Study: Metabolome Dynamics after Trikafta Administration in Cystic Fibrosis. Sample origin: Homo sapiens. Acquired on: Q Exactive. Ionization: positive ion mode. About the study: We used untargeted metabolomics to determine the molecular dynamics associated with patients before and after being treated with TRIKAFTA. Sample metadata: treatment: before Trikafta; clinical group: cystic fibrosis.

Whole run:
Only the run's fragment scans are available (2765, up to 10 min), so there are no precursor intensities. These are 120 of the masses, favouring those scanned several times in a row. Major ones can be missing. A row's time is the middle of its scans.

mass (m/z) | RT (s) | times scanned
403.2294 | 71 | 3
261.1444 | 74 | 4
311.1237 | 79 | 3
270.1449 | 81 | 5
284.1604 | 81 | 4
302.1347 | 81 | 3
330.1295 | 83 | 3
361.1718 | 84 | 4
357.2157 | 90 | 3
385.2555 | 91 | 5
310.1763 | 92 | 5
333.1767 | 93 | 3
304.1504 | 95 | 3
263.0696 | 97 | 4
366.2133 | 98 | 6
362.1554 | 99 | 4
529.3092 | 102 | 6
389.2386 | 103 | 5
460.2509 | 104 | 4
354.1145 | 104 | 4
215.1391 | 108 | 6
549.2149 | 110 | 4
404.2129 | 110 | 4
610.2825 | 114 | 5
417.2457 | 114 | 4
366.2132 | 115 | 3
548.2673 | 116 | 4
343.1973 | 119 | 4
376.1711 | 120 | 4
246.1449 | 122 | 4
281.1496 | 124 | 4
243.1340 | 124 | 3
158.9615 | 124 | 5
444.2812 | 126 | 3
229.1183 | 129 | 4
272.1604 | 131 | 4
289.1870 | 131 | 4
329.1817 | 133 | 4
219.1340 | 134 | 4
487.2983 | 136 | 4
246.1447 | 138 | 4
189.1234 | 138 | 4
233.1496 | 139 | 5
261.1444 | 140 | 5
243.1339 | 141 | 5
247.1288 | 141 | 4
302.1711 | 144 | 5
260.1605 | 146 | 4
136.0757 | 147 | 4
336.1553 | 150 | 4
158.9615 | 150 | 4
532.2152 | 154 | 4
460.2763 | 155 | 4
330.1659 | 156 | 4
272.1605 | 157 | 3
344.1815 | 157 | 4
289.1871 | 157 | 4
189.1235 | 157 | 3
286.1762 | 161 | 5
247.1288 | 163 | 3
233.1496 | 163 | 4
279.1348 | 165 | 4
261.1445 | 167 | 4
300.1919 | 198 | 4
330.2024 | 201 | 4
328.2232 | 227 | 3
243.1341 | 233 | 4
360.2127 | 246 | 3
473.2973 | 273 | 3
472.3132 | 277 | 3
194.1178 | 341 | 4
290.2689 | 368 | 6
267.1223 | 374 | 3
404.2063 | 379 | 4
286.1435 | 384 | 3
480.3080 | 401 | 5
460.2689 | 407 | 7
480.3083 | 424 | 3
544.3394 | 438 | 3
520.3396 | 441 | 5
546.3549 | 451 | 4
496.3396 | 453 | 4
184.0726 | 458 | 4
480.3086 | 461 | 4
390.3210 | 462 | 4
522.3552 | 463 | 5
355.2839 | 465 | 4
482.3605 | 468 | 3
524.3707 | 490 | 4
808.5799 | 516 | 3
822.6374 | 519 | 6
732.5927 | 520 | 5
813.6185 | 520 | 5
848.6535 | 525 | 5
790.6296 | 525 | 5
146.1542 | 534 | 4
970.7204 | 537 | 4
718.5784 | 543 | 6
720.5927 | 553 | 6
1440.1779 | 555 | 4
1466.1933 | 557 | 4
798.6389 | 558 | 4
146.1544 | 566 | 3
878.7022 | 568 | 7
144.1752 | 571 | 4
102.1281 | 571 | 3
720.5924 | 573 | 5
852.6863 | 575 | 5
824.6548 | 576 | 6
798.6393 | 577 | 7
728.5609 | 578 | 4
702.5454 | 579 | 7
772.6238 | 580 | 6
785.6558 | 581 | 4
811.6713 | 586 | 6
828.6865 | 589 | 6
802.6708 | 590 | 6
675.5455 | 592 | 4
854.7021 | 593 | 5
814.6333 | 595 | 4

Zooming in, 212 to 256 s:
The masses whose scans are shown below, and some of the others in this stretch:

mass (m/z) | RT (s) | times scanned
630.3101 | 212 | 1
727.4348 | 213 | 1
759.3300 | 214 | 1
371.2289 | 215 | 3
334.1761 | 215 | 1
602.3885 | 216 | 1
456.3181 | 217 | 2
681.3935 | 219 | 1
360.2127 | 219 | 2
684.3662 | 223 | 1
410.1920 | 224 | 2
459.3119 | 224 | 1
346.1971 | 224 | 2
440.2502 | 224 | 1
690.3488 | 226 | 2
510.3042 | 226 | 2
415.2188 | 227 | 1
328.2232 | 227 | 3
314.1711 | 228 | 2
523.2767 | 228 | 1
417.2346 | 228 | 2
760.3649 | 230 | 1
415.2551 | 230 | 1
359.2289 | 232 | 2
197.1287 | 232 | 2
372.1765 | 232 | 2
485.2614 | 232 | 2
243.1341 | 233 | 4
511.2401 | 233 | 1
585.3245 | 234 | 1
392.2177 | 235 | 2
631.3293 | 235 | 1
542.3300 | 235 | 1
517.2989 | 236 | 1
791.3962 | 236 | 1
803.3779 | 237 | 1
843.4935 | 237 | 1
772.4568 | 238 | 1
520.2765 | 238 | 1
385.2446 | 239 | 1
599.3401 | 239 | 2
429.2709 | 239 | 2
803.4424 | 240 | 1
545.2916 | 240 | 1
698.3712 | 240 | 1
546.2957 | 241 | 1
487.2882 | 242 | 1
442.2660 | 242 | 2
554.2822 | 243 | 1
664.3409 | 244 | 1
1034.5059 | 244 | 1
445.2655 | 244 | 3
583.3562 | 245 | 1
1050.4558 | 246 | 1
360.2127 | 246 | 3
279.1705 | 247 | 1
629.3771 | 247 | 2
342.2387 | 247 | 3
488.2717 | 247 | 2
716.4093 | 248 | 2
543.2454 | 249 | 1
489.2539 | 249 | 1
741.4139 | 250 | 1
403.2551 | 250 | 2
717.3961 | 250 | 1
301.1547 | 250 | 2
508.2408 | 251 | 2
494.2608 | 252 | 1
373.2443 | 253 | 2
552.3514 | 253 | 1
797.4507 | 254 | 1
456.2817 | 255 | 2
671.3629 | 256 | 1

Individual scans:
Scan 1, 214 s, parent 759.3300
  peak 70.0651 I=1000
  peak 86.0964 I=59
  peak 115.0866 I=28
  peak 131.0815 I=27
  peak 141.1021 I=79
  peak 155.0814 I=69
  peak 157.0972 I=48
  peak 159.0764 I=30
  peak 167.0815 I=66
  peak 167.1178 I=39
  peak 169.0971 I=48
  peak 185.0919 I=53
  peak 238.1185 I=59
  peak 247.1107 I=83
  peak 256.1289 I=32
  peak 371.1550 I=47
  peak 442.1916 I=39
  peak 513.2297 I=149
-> Fragments with one fitting formula: 167.0815 C8H11N2O2+, 155.0814 C7H11N2O2+, 141.1021 C7H13N2O+, 86.0964 C5H12N+, 70.0651 C4H8N+. Candidate ion formulas, none certain: C33H51N4O16+, score 0.11. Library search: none.

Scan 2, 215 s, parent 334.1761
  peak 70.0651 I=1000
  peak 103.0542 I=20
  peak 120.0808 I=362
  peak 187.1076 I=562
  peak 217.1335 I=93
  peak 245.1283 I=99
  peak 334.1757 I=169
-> [M+H]+ of C17H23N3O4; probably Phe-Pro-Ala, CC(NC(=O)C1CCCN1C(=O)C(N)Cc1ccccc1)C(=O)O or a near isomer.
Assigned peaks:
  m/z 334.1757 precursor
  m/z 245.1283 C14H17N2O2+ (C3H7NO2 lost)
  m/z 217.1335 C13H17N2O+ (C4H7NO3 lost)
  m/z 187.1076 C8H15N2O3+ (C9H9NO lost)
  m/z 120.0808 C8H10N+
  m/z 70.0651 C4H8N+

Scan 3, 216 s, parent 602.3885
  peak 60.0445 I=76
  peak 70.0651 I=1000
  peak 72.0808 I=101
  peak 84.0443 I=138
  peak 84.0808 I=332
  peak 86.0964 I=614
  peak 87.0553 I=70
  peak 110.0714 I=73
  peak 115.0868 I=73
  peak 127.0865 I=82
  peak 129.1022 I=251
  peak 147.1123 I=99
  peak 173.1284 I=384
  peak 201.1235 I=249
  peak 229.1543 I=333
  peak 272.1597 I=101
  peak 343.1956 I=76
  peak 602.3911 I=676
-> Fragments with one fitting formula: 173.1284 C8H17N2O2+, 147.1123 C6H15N2O2+, 129.1022 C6H13N2O+, 127.0865 C6H11N2O+, 115.0868 C5H11N2O+, 110.0714 C5H8N3+, 87.0553 C3H7N2O+, 86.0964 C5H12N+, 84.0808 C5H10N+, 84.0443 C4H6NO+, 72.0808 C4H10N+, 70.0651 C4H8N+, 60.0445 C2H6NO+. No formula scored well. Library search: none.

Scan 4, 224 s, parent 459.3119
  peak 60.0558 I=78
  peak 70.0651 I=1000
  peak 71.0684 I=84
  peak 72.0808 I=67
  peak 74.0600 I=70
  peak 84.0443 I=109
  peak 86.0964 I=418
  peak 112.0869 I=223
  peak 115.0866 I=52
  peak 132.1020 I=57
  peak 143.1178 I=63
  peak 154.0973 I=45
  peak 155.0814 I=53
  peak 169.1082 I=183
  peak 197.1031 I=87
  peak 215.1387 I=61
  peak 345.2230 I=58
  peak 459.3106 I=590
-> Fragments with one fitting formula: 169.1082 C7H13N4O+, 155.0814 C7H11N2O2+, 143.1178 C7H15N2O+, 132.1020 C6H14NO2+, 115.0866 C5H11N2O+, 112.0869 C5H10N3+, 86.0964 C5H12N+, 84.0443 C4H6NO+, 74.0600 C3H8NO+, 72.0808 C4H10N+, 70.0651 C4H8N+. No formula scored well. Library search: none.

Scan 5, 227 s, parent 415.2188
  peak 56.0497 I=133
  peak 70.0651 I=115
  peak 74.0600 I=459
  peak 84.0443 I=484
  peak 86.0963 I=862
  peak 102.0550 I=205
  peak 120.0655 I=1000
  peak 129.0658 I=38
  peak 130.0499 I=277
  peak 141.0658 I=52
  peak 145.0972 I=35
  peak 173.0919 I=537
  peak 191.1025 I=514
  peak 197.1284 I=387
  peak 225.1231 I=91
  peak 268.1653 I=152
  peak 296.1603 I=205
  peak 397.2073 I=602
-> C18H31N4O7+; most likely C18H30N4O7 as [M+H]+. No structure assigned. Likely class: Polypeptides.
Assigned peaks:
  m/z 397.2073 C18H29N4O6+ (H2O lost)
  m/z 296.1603 C14H22N3O4+ (C4H9NO3 lost)
  m/z 268.1653 C13H22N3O3+ (C5H9NO4 lost)
  m/z 225.1231 C11H17N2O3+ (C7H14N2O4 lost)
  m/z 197.1284 C10H17N2O2+
  m/z 191.1025 C7H15N2O4+
  m/z 173.0919 C7H13N2O3+
  m/z 141.0658 C6H9N2O2+
  m/z 130.0499 C5H8NO3+
  m/z 120.0655 C4H10NO3+
  m/z 102.0550 C4H8NO2+
  m/z 86.0963 C5H12N+
  m/z 84.0443 C4H6NO+
  m/z 74.0600 C3H8NO+
  m/z 70.0651 C4H8N+
  m/z 56.0497 C3H6N+

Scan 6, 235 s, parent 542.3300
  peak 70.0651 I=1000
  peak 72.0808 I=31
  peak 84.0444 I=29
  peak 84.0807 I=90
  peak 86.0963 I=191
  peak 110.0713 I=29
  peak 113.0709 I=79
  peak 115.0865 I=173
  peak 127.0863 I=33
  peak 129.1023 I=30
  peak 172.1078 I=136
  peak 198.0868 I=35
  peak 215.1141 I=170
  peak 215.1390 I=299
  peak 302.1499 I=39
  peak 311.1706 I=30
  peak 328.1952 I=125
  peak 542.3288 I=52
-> Fragments with one fitting formula: 172.1078 C7H14N3O2+, 115.0865 C5H11N2O+, 113.0709 C5H9N2O+, 86.0963 C5H12N+, 84.0807 C5H10N+, 70.0651 C4H8N+. No formula scored well. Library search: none.

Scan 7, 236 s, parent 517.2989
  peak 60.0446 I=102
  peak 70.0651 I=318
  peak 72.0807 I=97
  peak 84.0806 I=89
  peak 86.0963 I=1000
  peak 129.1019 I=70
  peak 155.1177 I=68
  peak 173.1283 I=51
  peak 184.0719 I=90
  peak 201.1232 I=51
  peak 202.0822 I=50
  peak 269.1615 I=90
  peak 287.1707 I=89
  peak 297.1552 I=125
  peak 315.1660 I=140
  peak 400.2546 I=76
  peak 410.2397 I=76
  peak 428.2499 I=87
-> Best ion formula, uncertain: C22H41N6O8+.
Assigned peaks:
  m/z 428.2499 C19H34N5O6+ (C3H7NO2 lost)
  m/z 410.2397 C19H32N5O5+ (C3H9NO3 lost)
  m/z 400.2546 C18H34N5O5+ (C4H7NO3 lost)
  m/z 315.1660 C13H23N4O5+
  m/z 287.1707 C12H23N4O4+
  m/z 269.1615 C12H21N4O3+
  m/z 202.0822 C7H12N3O4+
  m/z 201.1232 C9H17N2O3+
  m/z 184.0719 C7H10N3O3+
  m/z 173.1283 C8H17N2O2+
  m/z 155.1177 C8H15N2O+
  m/z 129.1019 C6H13N2O+
  m/z 86.0963 C5H12N+
  m/z 84.0806 C5H10N+
  m/z 72.0807 C4H10N+
  m/z 70.0651 C4H8N+
  m/z 60.0446 C2H6NO+

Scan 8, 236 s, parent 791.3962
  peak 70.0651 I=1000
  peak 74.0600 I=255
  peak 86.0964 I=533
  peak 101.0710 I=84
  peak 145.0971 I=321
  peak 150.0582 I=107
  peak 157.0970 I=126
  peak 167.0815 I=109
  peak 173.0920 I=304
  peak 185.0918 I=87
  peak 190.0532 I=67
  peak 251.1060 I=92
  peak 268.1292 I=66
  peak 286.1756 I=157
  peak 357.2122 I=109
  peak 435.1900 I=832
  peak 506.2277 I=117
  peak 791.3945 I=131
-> C33H59N8O12S+; most likely C33H58N8O12S as [M+H]+. No structure assigned. Likely class: Polypeptides.
Assigned peaks:
  m/z 791.3945 precursor
  m/z 286.1756 C13H24N3O4+
  m/z 268.1292 C12H18N3O4+
  m/z 190.0532 C7H12NO3S+
  m/z 173.0920 C7H13N2O3+
  m/z 157.0970 C7H13N2O2+
  m/z 150.0582 C5H12NO2S+
  m/z 145.0971 C6H13N2O2+
  m/z 101.0710 C4H9N2O+
  m/z 86.0964 C5H12N+
  m/z 74.0600 C3H8NO+
  m/z 70.0651 C4H8N+

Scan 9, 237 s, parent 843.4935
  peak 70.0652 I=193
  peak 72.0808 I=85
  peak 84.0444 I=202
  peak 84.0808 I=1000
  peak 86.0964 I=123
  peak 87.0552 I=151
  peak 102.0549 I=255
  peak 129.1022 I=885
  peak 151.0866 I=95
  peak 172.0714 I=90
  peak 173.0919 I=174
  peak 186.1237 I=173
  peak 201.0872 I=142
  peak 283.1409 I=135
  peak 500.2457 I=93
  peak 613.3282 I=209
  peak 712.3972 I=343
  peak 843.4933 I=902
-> Best ion formula, uncertain: C40H68N8NaO10+. This ion alone may not settle the call.
Assigned peaks:
  m/z 843.4933 precursor
  m/z 712.3972 C34H55N7NaO8+ (C6H13NO2 lost)
  m/z 201.0872 C8H13N2O4+
  m/z 186.1237 C8H16N3O2+
  m/z 173.0919 C7H13N2O3+
  m/z 172.0714 C6H10N3O3+
  m/z 151.0866 C8H11N2O+
  m/z 129.1022 C6H13N2O+
  m/z 102.0549 C4H8NO2+
  m/z 87.0552 C3H7N2O+
  m/z 86.0964 C5H12N+
  m/z 84.0808 C5H10N+
  m/z 84.0444 C4H6NO+
  m/z 72.0808 C4H10N+
  m/z 70.0652 C4H8N+

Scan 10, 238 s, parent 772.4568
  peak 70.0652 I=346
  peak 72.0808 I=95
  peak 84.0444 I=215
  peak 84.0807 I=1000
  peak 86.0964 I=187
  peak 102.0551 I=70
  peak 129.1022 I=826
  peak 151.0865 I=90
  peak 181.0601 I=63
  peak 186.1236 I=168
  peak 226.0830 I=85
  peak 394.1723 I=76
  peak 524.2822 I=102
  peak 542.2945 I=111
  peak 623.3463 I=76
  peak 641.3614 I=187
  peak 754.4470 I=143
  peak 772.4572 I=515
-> Losses from the precursor: H2O to 754.4470. Fragments with one fitting formula: 151.0865 C8H11N2O+, 129.1022 C6H13N2O+, 102.0551 C4H8NO2+, 86.0964 C5H12N+, 84.0807 C5H10N+, 84.0444 C4H6NO+, 72.0808 C4H10N+, 70.0652 C4H8N+. No formula scored well. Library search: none.

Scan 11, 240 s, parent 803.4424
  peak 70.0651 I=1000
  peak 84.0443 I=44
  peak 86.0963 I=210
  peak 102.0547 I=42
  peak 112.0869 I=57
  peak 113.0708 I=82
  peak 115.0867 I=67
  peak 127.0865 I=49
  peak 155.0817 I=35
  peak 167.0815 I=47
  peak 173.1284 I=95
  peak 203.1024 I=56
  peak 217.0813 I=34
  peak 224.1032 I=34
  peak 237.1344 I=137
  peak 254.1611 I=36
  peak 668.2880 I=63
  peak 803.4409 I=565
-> Best ion formula, uncertain: C37H59N10O10+.
Assigned peaks:
  m/z 803.4409 precursor
  m/z 237.1344 C11H17N4O2+
  m/z 203.1024 C8H15N2O4+
  m/z 173.1284 C8H17N2O2+
  m/z 167.0815 C8H11N2O2+
  m/z 127.0865 C6H11N2O+
  m/z 115.0867 C5H11N2O+
  m/z 113.0708 C5H9N2O+
  m/z 112.0869 C5H10N3+
  m/z 102.0547 C4H8NO2+
  m/z 86.0963 C5H12N+
  m/z 84.0443 C4H6NO+
  m/z 70.0651 C4H8N+

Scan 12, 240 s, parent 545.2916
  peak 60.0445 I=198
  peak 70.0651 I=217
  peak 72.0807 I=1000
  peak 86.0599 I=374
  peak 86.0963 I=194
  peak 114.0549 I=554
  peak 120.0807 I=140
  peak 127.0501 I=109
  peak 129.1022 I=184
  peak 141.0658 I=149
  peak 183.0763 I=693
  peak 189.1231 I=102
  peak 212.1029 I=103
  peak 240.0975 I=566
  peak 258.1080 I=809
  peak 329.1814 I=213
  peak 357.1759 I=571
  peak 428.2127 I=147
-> C23H41N6O9+; most likely C23H40N6O9 as [M+H]+. No structure assigned. Likely class: Polypeptides.
Ranked candidates for C23H40N6O9 [M+H]+:
  CC(=O)NC(C)C(=O)NC(CO)C(=O)NCC(=O)NC(C(=O)NC(C)C(=O)NC(C(=O)O)C(C)C)C(C)C (in silico) (0.18)
  not listed (0.82)
Assigned peaks:
  m/z 428.2127 C18H30N5O7+ (C5H11NO2 lost)
  m/z 357.1759 C15H25N4O6+ (C8H16N2O3 lost)
  m/z 258.1080 C10H16N3O5+
  m/z 240.0975 C10H14N3O4+
  m/z 212.1029 C9H14N3O3+
  m/z 189.1231 C8H17N2O3+
  m/z 183.0763 C8H11N2O3+
  m/z 141.0658 C6H9N2O2+
  m/z 129.1022 C6H13N2O+
  m/z 127.0501 C5H7N2O2+
  m/z 120.0807 C8H10N+
  m/z 114.0549 C5H8NO2+
  m/z 86.0963 C5H12N+
  m/z 86.0599 C4H8NO+
  m/z 72.0807 C4H10N+
  m/z 70.0651 C4H8N+
  m/z 60.0445 C2H6NO+

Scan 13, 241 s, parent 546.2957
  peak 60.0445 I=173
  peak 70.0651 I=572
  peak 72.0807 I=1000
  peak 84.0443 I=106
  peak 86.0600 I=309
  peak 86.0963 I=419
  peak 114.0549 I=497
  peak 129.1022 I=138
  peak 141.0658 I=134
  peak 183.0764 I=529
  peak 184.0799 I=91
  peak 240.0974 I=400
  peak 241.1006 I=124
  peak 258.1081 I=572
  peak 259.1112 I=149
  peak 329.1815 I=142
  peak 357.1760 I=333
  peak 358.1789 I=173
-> C23H41N6O9+; most likely C23H40N6O9 as [M+H]+. No structure assigned. The selected precursor is its M+1 isotope peak.

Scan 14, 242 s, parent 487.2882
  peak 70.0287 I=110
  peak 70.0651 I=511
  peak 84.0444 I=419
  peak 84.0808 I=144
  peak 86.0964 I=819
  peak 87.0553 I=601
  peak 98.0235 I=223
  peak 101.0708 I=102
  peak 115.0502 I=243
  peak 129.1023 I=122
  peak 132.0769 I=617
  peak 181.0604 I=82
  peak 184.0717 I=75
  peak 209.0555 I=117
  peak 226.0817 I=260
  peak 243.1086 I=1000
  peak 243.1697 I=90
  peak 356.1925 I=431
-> Best ion formula, uncertain: C21H39N6O7+. This ion alone may not settle the call.
Assigned peaks:
  m/z 356.1925 C15H26N5O5+ (C6H13NO2 lost)
  m/z 243.1697 C12H23N2O3+
  m/z 243.1086 C9H15N4O4+
  m/z 226.0817 C9H12N3O4+
  m/z 209.0555 C9H9N2O4+
  m/z 184.0717 C7H10N3O3+
  m/z 181.0604 C8H9N2O3+
  m/z 132.0769 C4H10N3O2+
  m/z 129.1023 C6H13N2O+
  m/z 115.0502 C4H7N2O2+
  m/z 101.0708 C4H9N2O+
  m/z 98.0235 C4H4NO2+
  m/z 87.0553 C3H7N2O+
  m/z 86.0964 C5H12N+
  m/z 84.0808 C5H10N+
  m/z 84.0444 C4H6NO+
  m/z 70.0651 C4H8N+
  m/z 70.0287 C3H4NO+

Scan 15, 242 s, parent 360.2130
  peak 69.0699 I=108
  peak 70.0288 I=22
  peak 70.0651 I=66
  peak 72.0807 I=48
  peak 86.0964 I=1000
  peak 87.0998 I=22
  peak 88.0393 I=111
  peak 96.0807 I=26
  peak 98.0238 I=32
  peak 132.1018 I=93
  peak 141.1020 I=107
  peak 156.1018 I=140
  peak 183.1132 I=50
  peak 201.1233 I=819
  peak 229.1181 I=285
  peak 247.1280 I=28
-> C16H30N3O6+; most likely C16H29N3O6 as [M+H]+. No structure assigned.
Ranked candidates for C16H29N3O6 [M+H]+:
  Ile-Asp-Ile, CCC(C)C(N)C(=O)NC(CC(=O)O)C(=O)NC(C(=O)O)C(C)CC (0.13)
  Leu-Asp-Ile, CCC(C)C(NC(=O)C(CC(=O)O)NC(=O)C(N)CC(C)C)C(=O)O (0.08)
  Ile-Asp-Leu, CCC(C)C(N)C(=O)NC(CC(=O)O)C(=O)NC(CC(C)C)C(=O)O (0.06)
  Leu-Asp-Leu, CC(C)CC(N)C(=O)NC(CC(=O)O)C(=O)NC(CC(C)C)C(=O)O (0.06)
  not listed (0.67)
Assigned peaks:
  m/z 229.1181 C10H17N2O4+ (C6H13NO2 lost)
  m/z 201.1233 C9H17N2O3+ (C7H13NO3 lost)
  m/z 183.1132 C9H15N2O2+ (C7H15NO4 lost)
  m/z 156.1018 C8H14NO2+
  m/z 141.1020 C7H13N2O+
  m/z 132.1018 C6H14NO2+
  m/z 88.0393 C3H6NO2+
  m/z 86.0964 C5H12N+
  m/z 72.0807 C4H10N+
  m/z 70.0651 C4H8N+
  m/z 69.0699 C5H9+

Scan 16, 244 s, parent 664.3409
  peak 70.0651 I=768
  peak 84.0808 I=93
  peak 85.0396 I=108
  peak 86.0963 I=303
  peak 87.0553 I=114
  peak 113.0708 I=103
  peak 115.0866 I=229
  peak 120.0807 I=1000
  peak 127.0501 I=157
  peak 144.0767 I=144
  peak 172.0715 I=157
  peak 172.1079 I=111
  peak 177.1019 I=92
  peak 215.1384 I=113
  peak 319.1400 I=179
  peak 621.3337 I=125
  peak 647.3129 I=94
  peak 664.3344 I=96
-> Losses from the precursor: HNCO to 621.3337. Candidate ion formulas, none certain: C38H43FN7O3+, score 0.82; C28H50N5O13+, score 0.10. Top candidate: [M+H]+ of C38H42FN7O3. If C38H43FN7O3+: fragments: 647.3129 C38H40FN6O3+, 621.3337 C37H42FN6O2+, 215.1384 C10H19N2O3+, 177.1019 C10H13N2O+, 172.1079 C7H14N3O2+, 172.0715 C6H10N3O3+, 144.0767 C5H10N3O2+, 127.0501 C5H7N2O2+, 120.0807 C8H10N+, 115.0866 C5H11N2O+, 113.0708 C5H9N2O+, 87.0553 C3H7N2O+, 86.0963 C5H12N+, 85.0396 C3H5N2O+, 84.0808 C5H10N+, 70.0651 C4H8N+. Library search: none.

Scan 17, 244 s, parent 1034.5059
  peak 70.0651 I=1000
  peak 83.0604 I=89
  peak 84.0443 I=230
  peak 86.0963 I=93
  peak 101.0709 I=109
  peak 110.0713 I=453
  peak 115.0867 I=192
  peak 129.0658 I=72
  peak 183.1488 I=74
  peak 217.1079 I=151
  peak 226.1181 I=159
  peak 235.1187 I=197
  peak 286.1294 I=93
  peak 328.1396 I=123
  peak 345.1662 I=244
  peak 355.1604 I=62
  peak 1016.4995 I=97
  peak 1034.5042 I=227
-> Best ion formula, uncertain: C48H68N13O13+.
Assigned peaks:
  m/z 1034.5042 precursor
  m/z 235.1187 C11H15N4O2+
  m/z 226.1181 C10H16N3O3+
  m/z 217.1079 C11H13N4O+
  m/z 183.1488 C10H19N2O+
  m/z 129.0658 C5H9N2O2+
  m/z 115.0867 C5H11N2O+
  m/z 110.0713 C5H8N3+
  m/z 101.0709 C4H9N2O+
  m/z 86.0963 C5H12N+
  m/z 84.0443 C4H6NO+
  m/z 83.0604 C4H7N2+
  m/z 70.0651 C4H8N+

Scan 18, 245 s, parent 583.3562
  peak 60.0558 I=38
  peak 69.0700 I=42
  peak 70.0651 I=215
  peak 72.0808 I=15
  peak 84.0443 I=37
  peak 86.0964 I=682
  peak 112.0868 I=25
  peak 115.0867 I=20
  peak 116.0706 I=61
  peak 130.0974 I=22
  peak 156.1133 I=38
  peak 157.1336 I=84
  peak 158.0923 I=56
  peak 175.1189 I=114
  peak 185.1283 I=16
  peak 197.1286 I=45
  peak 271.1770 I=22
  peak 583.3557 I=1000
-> Fragments with one fitting formula: 158.0923 C6H12N3O2+, 157.1336 C8H17N2O+, 156.1133 C7H14N3O+, 116.0706 C5H10NO2+, 86.0964 C5H12N+, 84.0443 C4H6NO+, 70.0651 C4H8N+, 69.0700 C5H9+. No formula scored well. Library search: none.

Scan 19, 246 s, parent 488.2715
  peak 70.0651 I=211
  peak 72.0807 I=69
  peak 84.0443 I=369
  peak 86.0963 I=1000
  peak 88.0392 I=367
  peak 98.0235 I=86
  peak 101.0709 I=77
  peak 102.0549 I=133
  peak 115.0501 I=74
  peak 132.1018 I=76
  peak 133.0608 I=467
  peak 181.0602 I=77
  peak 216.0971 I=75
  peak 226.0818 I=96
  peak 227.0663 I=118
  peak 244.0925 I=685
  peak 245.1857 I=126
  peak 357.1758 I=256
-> [M+H]+ of C21H37N5O8; a weak lead is Asp-Leu-Leu-Gln, CC(C)CC(NC(=O)C(N)CC(=O)O)C(=O)NC(CC(C)C)C(=O)NC(CCC(N)=O)C(=O)O or something close to it.
Assigned peaks:
  m/z 357.1758 C15H25N4O6+ (C6H13NO2 lost)
  m/z 245.1857 C12H25N2O3+
  m/z 244.0925 C9H14N3O5+
  m/z 227.0663 C9H11N2O5+
  m/z 226.0818 C9H12N3O4+
  m/z 216.0971 C8H14N3O4+
  m/z 181.0602 C8H9N2O3+
  m/z 133.0608 C4H9N2O3+
  m/z 132.1018 C6H14NO2+
  m/z 115.0501 C4H7N2O2+
  m/z 102.0549 C4H8NO2+
  m/z 101.0709 C4H9N2O+
  m/z 98.0235 C4H4NO2+
  m/z 88.0392 C3H6NO2+
  m/z 86.0963 C5H12N+
  m/z 84.0443 C4H6NO+
  m/z 72.0807 C4H10N+
  m/z 70.0651 C4H8N+

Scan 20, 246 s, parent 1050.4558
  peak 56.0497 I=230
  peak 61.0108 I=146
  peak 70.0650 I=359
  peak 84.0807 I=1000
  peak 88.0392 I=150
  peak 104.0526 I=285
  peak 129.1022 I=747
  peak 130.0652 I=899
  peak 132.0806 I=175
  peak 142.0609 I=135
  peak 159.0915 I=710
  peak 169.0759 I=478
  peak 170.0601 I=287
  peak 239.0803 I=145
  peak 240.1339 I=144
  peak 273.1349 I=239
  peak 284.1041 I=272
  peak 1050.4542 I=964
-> Fragments with one fitting formula: 159.0915 C10H11N2+, 142.0609 C5H8N3O2+, 132.0806 C9H10N+, 130.0652 C9H8N+, 129.1022 C6H13N2O+, 88.0392 C3H6NO2+, 84.0807 C5H10N+, 70.0650 C4H8N+, 56.0497 C3H6N+. No formula scored well. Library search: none.

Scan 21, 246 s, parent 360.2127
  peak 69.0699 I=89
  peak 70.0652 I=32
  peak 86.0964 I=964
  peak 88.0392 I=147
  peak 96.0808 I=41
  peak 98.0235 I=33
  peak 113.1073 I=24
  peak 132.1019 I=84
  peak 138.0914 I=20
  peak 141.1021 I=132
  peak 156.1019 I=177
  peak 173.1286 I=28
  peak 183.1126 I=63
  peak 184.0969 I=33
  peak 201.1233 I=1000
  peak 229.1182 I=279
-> C16H30N3O6+; most likely C16H29N3O6 as [M+H]+. No structure assigned.
Ranked candidates for C16H29N3O6 [M+H]+:
  Asp-Ile-Ile, CCC(C)C(NC(=O)C(NC(=O)C(N)CC(=O)O)C(C)CC)C(=O)O (0.11)
  Asp-Leu-Ile, CCC(C)C(NC(=O)C(CC(C)C)NC(=O)C(N)CC(=O)O)C(=O)O (0.08)
  Asp-Leu-Leu, CC(C)CC(NC(=O)C(CC(C)C)NC(=O)C(N)CC(=O)O)C(=O)O (0.07)
  Asp-Ile-Leu, CCC(C)C(NC(=O)C(N)CC(=O)O)C(=O)NC(CC(C)C)C(=O)O (0.07)
  not listed (0.67)
Assigned peaks:
  m/z 229.1182 C10H17N2O4+ (C6H13NO2 lost)
  m/z 201.1233 C9H17N2O3+ (C7H13NO3 lost)
  m/z 183.1126 C9H15N2O2+ (C7H15NO4 lost)
  m/z 156.1019 C8H14NO2+
  m/z 141.1021 C7H13N2O+
  m/z 132.1019 C6H14NO2+
  m/z 96.0808 C6H10N+
  m/z 88.0392 C3H6NO2+
  m/z 86.0964 C5H12N+
  m/z 69.0699 C5H9+

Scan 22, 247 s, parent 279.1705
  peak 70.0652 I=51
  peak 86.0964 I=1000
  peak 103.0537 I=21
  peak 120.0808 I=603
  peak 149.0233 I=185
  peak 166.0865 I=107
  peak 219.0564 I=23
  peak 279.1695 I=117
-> [M+H]+ of C15H22N2O3; a weak lead is H-Leu-Phe-OH, CC(C)CC(N)C(=O)NC(Cc1ccccc1)C(=O)O or something close to it.
Assigned peaks:
  m/z 279.1695 precursor
  m/z 166.0865 C9H12NO2+ (C6H11NO lost)
  m/z 149.0233 C8H5O3+ (C7H18N2 lost)
  m/z 120.0808 C8H10N+ (C7H13NO3 lost)
  m/z 86.0964 C5H12N+ (C10H11NO3 lost)
  m/z 70.0652 C4H8N+

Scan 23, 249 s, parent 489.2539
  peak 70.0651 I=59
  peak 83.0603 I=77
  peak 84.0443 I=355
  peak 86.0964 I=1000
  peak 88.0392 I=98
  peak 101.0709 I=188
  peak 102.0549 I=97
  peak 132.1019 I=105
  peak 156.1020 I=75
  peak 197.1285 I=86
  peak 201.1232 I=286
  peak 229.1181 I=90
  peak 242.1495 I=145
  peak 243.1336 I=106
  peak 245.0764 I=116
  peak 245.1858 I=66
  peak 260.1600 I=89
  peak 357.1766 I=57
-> C21H37N4O9+; most likely C21H36N4O9 as [M+H]+. No structure assigned. A better scan would help confirm this.
Assigned peaks:
  m/z 357.1766 C15H25N4O6+ (C6H12O3 lost)
  m/z 260.1600 C11H22N3O4+
  m/z 245.1858 C12H25N2O3+
  m/z 245.0764 C9H13N2O6+
  m/z 243.1336 C11H19N2O4+
  m/z 242.1495 C11H20N3O3+
  m/z 229.1181 C10H17N2O4+
  m/z 201.1232 C9H17N2O3+
  m/z 197.1285 C10H17N2O2+
  m/z 156.1020 C8H14NO2+
  m/z 132.1019 C6H14NO2+
  m/z 102.0549 C4H8NO2+
  m/z 101.0709 C4H9N2O+
  m/z 88.0392 C3H6NO2+
  m/z 86.0964 C5H12N+
  m/z 84.0443 C4H6NO+
  m/z 83.0603 C4H7N2+
  m/z 70.0651 C4H8N+

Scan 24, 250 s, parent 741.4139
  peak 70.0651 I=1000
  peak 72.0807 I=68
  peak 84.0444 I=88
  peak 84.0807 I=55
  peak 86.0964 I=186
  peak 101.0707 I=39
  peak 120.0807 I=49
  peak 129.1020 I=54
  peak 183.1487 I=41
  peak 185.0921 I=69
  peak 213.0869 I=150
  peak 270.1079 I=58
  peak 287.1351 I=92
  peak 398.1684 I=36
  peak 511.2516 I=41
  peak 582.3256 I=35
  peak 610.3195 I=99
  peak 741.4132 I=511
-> Fragments with one fitting formula: 129.1020 C6H13N2O+, 86.0964 C5H12N+, 84.0807 C5H10N+, 84.0444 C4H6NO+, 72.0807 C4H10N+, 70.0651 C4H8N+. No formula scored well. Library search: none.

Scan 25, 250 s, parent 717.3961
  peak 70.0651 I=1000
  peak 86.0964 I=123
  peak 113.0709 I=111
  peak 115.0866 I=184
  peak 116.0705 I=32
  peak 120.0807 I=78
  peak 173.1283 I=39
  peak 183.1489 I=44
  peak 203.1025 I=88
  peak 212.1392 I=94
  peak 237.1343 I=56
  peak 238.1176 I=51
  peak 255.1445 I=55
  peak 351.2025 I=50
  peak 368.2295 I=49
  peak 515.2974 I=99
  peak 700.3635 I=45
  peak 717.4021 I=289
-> Fragments with one fitting formula: 120.0807 C8H10N+, 115.0866 C5H11N2O+, 113.0709 C5H9N2O+, 86.0964 C5H12N+, 70.0651 C4H8N+. No formula scored well. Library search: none.

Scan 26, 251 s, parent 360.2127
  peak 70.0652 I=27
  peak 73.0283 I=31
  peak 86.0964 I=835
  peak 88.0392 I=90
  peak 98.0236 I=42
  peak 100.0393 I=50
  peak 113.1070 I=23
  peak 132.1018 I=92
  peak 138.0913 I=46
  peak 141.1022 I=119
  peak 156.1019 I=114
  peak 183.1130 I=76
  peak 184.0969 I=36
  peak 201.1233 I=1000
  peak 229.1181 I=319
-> C16H30N3O6+; most likely C16H29N3O6 as [M+H]+. No structure assigned.
Ranked candidates for C16H29N3O6 [M+H]+:
  Asp-Ile-Ile, CCC(C)C(NC(=O)C(NC(=O)C(N)CC(=O)O)C(C)CC)C(=O)O (0.11)
  Asp-Leu-Ile, CCC(C)C(NC(=O)C(CC(C)C)NC(=O)C(N)CC(=O)O)C(=O)O (0.08)
  Asp-Leu-Leu, CC(C)CC(NC(=O)C(CC(C)C)NC(=O)C(N)CC(=O)O)C(=O)O (0.07)
  Asp-Ile-Leu, CCC(C)C(NC(=O)C(N)CC(=O)O)C(=O)NC(CC(C)C)C(=O)O (0.07)
  not listed (0.67)
Assigned peaks:
  m/z 229.1181 C10H17N2O4+ (C6H13NO2 lost)
  m/z 201.1233 C9H17N2O3+ (C7H13NO3 lost)
  m/z 183.1130 C9H15N2O2+ (C7H15NO4 lost)
  m/z 156.1019 C8H14NO2+
  m/z 141.1022 C7H13N2O+
  m/z 138.0913 C8H12NO+
  m/z 132.1018 C6H14NO2+
  m/z 100.0393 C4H6NO2+
  m/z 98.0236 C4H4NO2+
  m/z 88.0392 C3H6NO2+
  m/z 86.0964 C5H12N+

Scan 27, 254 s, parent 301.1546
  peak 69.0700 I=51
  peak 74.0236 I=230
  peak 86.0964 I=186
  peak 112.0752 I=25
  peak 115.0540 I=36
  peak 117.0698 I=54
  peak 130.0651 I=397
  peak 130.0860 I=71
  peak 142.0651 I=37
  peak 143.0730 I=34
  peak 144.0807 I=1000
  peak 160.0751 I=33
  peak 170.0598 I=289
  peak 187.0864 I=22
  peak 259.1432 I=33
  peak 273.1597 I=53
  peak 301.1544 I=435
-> Composition C17H21N2O3+; not identified further.
Assigned peaks:
  m/z 301.1544 precursor
  m/z 273.1597 C16H21N2O2+ (CO lost)
  m/z 170.0598 C11H8NO+ (C6H13NO2 lost)
  m/z 144.0807 C10H10N+ (C7H11NO3 lost)
  m/z 130.0860 C6H12NO2+ (C11H9NO lost)
  m/z 130.0651 C9H8N+ (C8H13NO3 lost)
  m/z 117.0698 C9H9+ (C8H12N2O3 lost)
  m/z 86.0964 C5H12N+
  m/z 74.0236 C2H4NO2+
  m/z 69.0700 C5H9+

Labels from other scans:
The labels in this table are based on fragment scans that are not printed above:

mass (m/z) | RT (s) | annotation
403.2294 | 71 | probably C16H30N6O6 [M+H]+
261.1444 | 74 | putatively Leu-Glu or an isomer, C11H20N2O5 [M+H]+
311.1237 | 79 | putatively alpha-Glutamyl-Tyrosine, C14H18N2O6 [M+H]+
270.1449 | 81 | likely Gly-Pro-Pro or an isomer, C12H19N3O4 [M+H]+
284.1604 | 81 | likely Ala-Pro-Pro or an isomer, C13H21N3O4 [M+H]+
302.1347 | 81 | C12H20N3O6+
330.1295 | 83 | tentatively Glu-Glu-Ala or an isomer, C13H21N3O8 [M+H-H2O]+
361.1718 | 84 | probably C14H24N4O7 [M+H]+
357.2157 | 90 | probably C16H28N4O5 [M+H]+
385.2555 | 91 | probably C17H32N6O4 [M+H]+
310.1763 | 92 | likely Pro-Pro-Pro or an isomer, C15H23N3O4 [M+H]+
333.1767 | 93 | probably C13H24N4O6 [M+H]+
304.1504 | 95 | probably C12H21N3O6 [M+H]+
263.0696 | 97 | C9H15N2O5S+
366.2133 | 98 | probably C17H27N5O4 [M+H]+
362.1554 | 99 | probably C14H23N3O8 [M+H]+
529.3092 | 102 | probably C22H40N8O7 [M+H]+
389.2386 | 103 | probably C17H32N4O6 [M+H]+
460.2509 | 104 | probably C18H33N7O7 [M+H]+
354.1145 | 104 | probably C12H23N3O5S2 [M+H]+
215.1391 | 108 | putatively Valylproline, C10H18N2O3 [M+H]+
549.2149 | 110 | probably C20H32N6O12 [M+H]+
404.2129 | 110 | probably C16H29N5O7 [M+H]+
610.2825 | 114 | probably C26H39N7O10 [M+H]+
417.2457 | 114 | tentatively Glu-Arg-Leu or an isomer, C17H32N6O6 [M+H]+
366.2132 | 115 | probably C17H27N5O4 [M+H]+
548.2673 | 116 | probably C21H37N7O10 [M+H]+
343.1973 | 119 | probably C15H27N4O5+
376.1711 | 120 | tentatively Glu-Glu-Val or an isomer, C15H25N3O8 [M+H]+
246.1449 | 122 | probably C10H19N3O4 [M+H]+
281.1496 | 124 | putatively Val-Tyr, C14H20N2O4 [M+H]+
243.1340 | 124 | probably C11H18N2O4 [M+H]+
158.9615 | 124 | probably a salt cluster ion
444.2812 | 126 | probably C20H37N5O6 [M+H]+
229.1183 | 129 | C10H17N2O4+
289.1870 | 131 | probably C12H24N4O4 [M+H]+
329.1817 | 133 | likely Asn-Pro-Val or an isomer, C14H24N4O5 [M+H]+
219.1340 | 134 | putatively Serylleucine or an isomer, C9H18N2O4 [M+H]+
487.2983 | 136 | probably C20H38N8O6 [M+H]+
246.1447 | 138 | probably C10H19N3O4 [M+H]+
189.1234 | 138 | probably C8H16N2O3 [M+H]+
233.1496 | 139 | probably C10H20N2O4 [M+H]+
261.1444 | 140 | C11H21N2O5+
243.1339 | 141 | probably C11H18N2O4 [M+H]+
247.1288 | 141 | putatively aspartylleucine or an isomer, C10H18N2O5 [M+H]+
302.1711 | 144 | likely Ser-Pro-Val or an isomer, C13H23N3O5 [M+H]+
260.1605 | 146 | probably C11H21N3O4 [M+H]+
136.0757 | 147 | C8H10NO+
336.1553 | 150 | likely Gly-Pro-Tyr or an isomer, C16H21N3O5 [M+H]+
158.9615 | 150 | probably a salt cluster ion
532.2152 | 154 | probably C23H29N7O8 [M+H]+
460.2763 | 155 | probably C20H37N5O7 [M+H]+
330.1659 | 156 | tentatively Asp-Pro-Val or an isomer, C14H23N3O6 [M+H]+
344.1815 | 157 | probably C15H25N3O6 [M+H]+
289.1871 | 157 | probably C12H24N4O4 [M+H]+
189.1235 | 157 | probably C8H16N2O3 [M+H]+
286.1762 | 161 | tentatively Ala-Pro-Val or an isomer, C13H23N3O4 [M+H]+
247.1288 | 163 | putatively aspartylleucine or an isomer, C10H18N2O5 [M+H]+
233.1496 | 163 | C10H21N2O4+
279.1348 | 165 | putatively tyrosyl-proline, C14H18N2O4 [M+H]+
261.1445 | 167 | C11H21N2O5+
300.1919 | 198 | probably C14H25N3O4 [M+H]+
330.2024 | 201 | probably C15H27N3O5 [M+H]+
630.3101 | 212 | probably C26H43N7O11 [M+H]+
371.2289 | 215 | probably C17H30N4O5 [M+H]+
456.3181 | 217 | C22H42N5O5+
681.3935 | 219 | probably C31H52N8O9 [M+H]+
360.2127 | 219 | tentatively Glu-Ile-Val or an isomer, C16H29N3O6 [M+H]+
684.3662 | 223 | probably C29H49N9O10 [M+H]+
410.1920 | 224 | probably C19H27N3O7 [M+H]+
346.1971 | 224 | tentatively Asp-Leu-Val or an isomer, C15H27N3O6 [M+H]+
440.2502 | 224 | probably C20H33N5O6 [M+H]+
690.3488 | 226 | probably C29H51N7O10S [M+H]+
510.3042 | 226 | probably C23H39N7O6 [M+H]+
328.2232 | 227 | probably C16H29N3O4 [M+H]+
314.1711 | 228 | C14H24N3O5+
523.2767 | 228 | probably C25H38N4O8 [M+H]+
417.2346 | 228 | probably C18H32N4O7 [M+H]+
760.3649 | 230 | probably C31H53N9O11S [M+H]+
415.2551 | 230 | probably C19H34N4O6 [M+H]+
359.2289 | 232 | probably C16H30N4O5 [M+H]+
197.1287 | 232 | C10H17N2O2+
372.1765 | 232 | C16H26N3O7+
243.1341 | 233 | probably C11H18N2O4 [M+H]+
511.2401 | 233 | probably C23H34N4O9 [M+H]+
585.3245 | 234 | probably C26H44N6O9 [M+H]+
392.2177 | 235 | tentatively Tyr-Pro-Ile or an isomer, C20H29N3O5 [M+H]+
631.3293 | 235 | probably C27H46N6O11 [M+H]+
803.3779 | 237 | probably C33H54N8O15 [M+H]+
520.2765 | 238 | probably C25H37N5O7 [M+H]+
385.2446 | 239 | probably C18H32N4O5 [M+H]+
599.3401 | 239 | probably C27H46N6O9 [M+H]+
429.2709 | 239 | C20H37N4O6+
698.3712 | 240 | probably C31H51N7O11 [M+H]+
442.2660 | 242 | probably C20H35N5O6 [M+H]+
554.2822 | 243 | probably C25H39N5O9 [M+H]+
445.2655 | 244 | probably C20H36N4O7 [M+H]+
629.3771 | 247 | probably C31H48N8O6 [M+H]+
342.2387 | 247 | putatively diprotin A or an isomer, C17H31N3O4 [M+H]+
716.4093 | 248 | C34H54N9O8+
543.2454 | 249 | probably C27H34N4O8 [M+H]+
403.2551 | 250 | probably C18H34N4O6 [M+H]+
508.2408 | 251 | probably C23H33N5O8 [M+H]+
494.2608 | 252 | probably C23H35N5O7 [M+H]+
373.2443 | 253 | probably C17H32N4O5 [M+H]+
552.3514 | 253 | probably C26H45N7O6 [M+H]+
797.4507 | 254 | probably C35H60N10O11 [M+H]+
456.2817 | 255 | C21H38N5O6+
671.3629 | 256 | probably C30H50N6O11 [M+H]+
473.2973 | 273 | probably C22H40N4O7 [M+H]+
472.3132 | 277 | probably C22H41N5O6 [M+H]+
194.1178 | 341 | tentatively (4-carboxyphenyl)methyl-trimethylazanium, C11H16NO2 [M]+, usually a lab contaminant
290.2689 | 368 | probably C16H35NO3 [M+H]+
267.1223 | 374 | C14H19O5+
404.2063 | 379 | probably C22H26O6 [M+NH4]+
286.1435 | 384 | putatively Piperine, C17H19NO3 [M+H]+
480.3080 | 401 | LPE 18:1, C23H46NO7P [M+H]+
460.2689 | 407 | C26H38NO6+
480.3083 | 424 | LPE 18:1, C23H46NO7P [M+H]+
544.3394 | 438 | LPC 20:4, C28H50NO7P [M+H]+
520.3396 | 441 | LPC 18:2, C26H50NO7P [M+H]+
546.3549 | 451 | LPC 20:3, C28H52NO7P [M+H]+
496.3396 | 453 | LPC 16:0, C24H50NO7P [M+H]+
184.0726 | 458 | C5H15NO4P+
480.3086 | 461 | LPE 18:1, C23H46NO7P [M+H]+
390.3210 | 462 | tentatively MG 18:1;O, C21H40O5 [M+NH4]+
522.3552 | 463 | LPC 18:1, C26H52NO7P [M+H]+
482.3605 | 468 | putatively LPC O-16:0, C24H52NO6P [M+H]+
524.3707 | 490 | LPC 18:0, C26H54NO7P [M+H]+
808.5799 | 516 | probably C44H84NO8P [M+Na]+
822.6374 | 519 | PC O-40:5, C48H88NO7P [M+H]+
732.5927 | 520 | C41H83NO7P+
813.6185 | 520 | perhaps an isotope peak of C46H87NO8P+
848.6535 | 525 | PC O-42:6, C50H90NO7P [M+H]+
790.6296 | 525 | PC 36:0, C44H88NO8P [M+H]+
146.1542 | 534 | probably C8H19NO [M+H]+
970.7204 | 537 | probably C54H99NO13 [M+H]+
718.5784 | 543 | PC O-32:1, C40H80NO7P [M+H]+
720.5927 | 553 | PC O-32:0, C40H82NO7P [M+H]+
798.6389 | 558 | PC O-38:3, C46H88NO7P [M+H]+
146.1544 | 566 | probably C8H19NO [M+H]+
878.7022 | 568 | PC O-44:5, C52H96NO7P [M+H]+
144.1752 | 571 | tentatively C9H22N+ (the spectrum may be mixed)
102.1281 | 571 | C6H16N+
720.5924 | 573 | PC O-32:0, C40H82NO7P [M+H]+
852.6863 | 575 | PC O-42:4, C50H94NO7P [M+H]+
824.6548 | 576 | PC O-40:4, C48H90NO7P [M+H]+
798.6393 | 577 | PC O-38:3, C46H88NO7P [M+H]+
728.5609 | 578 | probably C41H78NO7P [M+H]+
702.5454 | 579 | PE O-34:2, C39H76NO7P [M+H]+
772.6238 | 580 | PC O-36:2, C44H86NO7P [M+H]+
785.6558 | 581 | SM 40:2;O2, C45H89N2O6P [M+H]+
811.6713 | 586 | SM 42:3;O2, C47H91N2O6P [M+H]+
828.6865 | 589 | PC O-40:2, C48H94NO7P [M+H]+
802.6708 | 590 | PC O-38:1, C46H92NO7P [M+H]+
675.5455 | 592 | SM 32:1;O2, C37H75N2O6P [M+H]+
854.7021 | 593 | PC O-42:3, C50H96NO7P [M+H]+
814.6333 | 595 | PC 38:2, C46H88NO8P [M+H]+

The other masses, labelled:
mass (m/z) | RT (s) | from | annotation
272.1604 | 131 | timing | probably [M+H-NH3]+ of the molecule that gives 289.1870 (C12H24N4O4)
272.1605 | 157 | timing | probably [M+H-NH3]+ of the molecule that gives 289.1871 (C12H24N4O4)
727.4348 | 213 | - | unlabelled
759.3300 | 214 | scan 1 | unlabelled
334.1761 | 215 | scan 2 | likely Phe-Pro-Ala or an isomer, C17H23N3O4 [M+H]+
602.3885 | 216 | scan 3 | unlabelled
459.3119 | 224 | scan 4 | unlabelled
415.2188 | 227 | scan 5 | probably C18H30N4O7 [M+H]+
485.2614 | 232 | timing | probably [2M+H]+ of the molecule that gives 243.1341 (C11H18N2O4)
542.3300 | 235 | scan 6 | unlabelled
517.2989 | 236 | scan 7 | tentatively C22H41N6O8+
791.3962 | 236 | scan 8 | probably C33H58N8O12S [M+H]+
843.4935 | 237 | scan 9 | tentatively C40H68N8NaO10+
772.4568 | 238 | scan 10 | unlabelled
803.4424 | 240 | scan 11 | tentatively C37H59N10O10+
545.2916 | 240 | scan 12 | probably C23H40N6O9 [M+H]+
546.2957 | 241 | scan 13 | perhaps an isotope peak of C23H41N6O9+
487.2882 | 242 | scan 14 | tentatively C21H39N6O7+
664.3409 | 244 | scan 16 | unlabelled
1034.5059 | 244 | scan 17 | tentatively C48H68N13O13+
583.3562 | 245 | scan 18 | unlabelled
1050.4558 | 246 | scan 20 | unlabelled
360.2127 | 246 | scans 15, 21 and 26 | probably C16H29N3O6 [M+H]+
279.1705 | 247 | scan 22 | tentatively H-Leu-Phe-OH or an isomer, C15H22N2O3 [M+H]+
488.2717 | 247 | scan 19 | tentatively Asp-Leu-Leu-Gln or an isomer, C21H37N5O8 [M+H]+
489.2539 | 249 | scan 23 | probably C21H36N4O9 [M+H]+
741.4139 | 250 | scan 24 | unlabelled
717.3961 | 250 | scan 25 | unlabelled
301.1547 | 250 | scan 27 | C17H21N2O3+
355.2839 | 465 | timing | probably [M+H-H2O]+ of the molecule that gives 390.3210 (tentatively MG 18:1;O)
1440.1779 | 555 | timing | probably [2M+H]+ of the molecule that gives 720.5927 (PC O-32:0)
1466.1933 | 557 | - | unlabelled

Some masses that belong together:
- At 131 s, 2 masses probably come from one molecule, C12H24N4O4: 289.1870 [M+H]+ and 272.1604 [M+H-NH3]+.
- At 157 s, 2 masses probably come from one molecule, C12H24N4O4: 289.1871 [M+H]+ and 272.1605 [M+H-NH3]+.
- At 233 s, 2 masses probably come from one molecule, C11H18N2O4: 243.1341 [M+H]+ and 485.2614 [2M+H]+.
- At 462 s, 2 masses probably come from one molecule, tentatively MG 18:1;O (C21H40O5): 390.3210 [M+NH4]+ and 355.2839 [M+H-H2O]+.
- At 553 s, 2 masses probably come from one molecule, PC O-32:0 (C40H82NO7P): 720.5927 [M+H]+ and 1440.1779 [2M+H]+.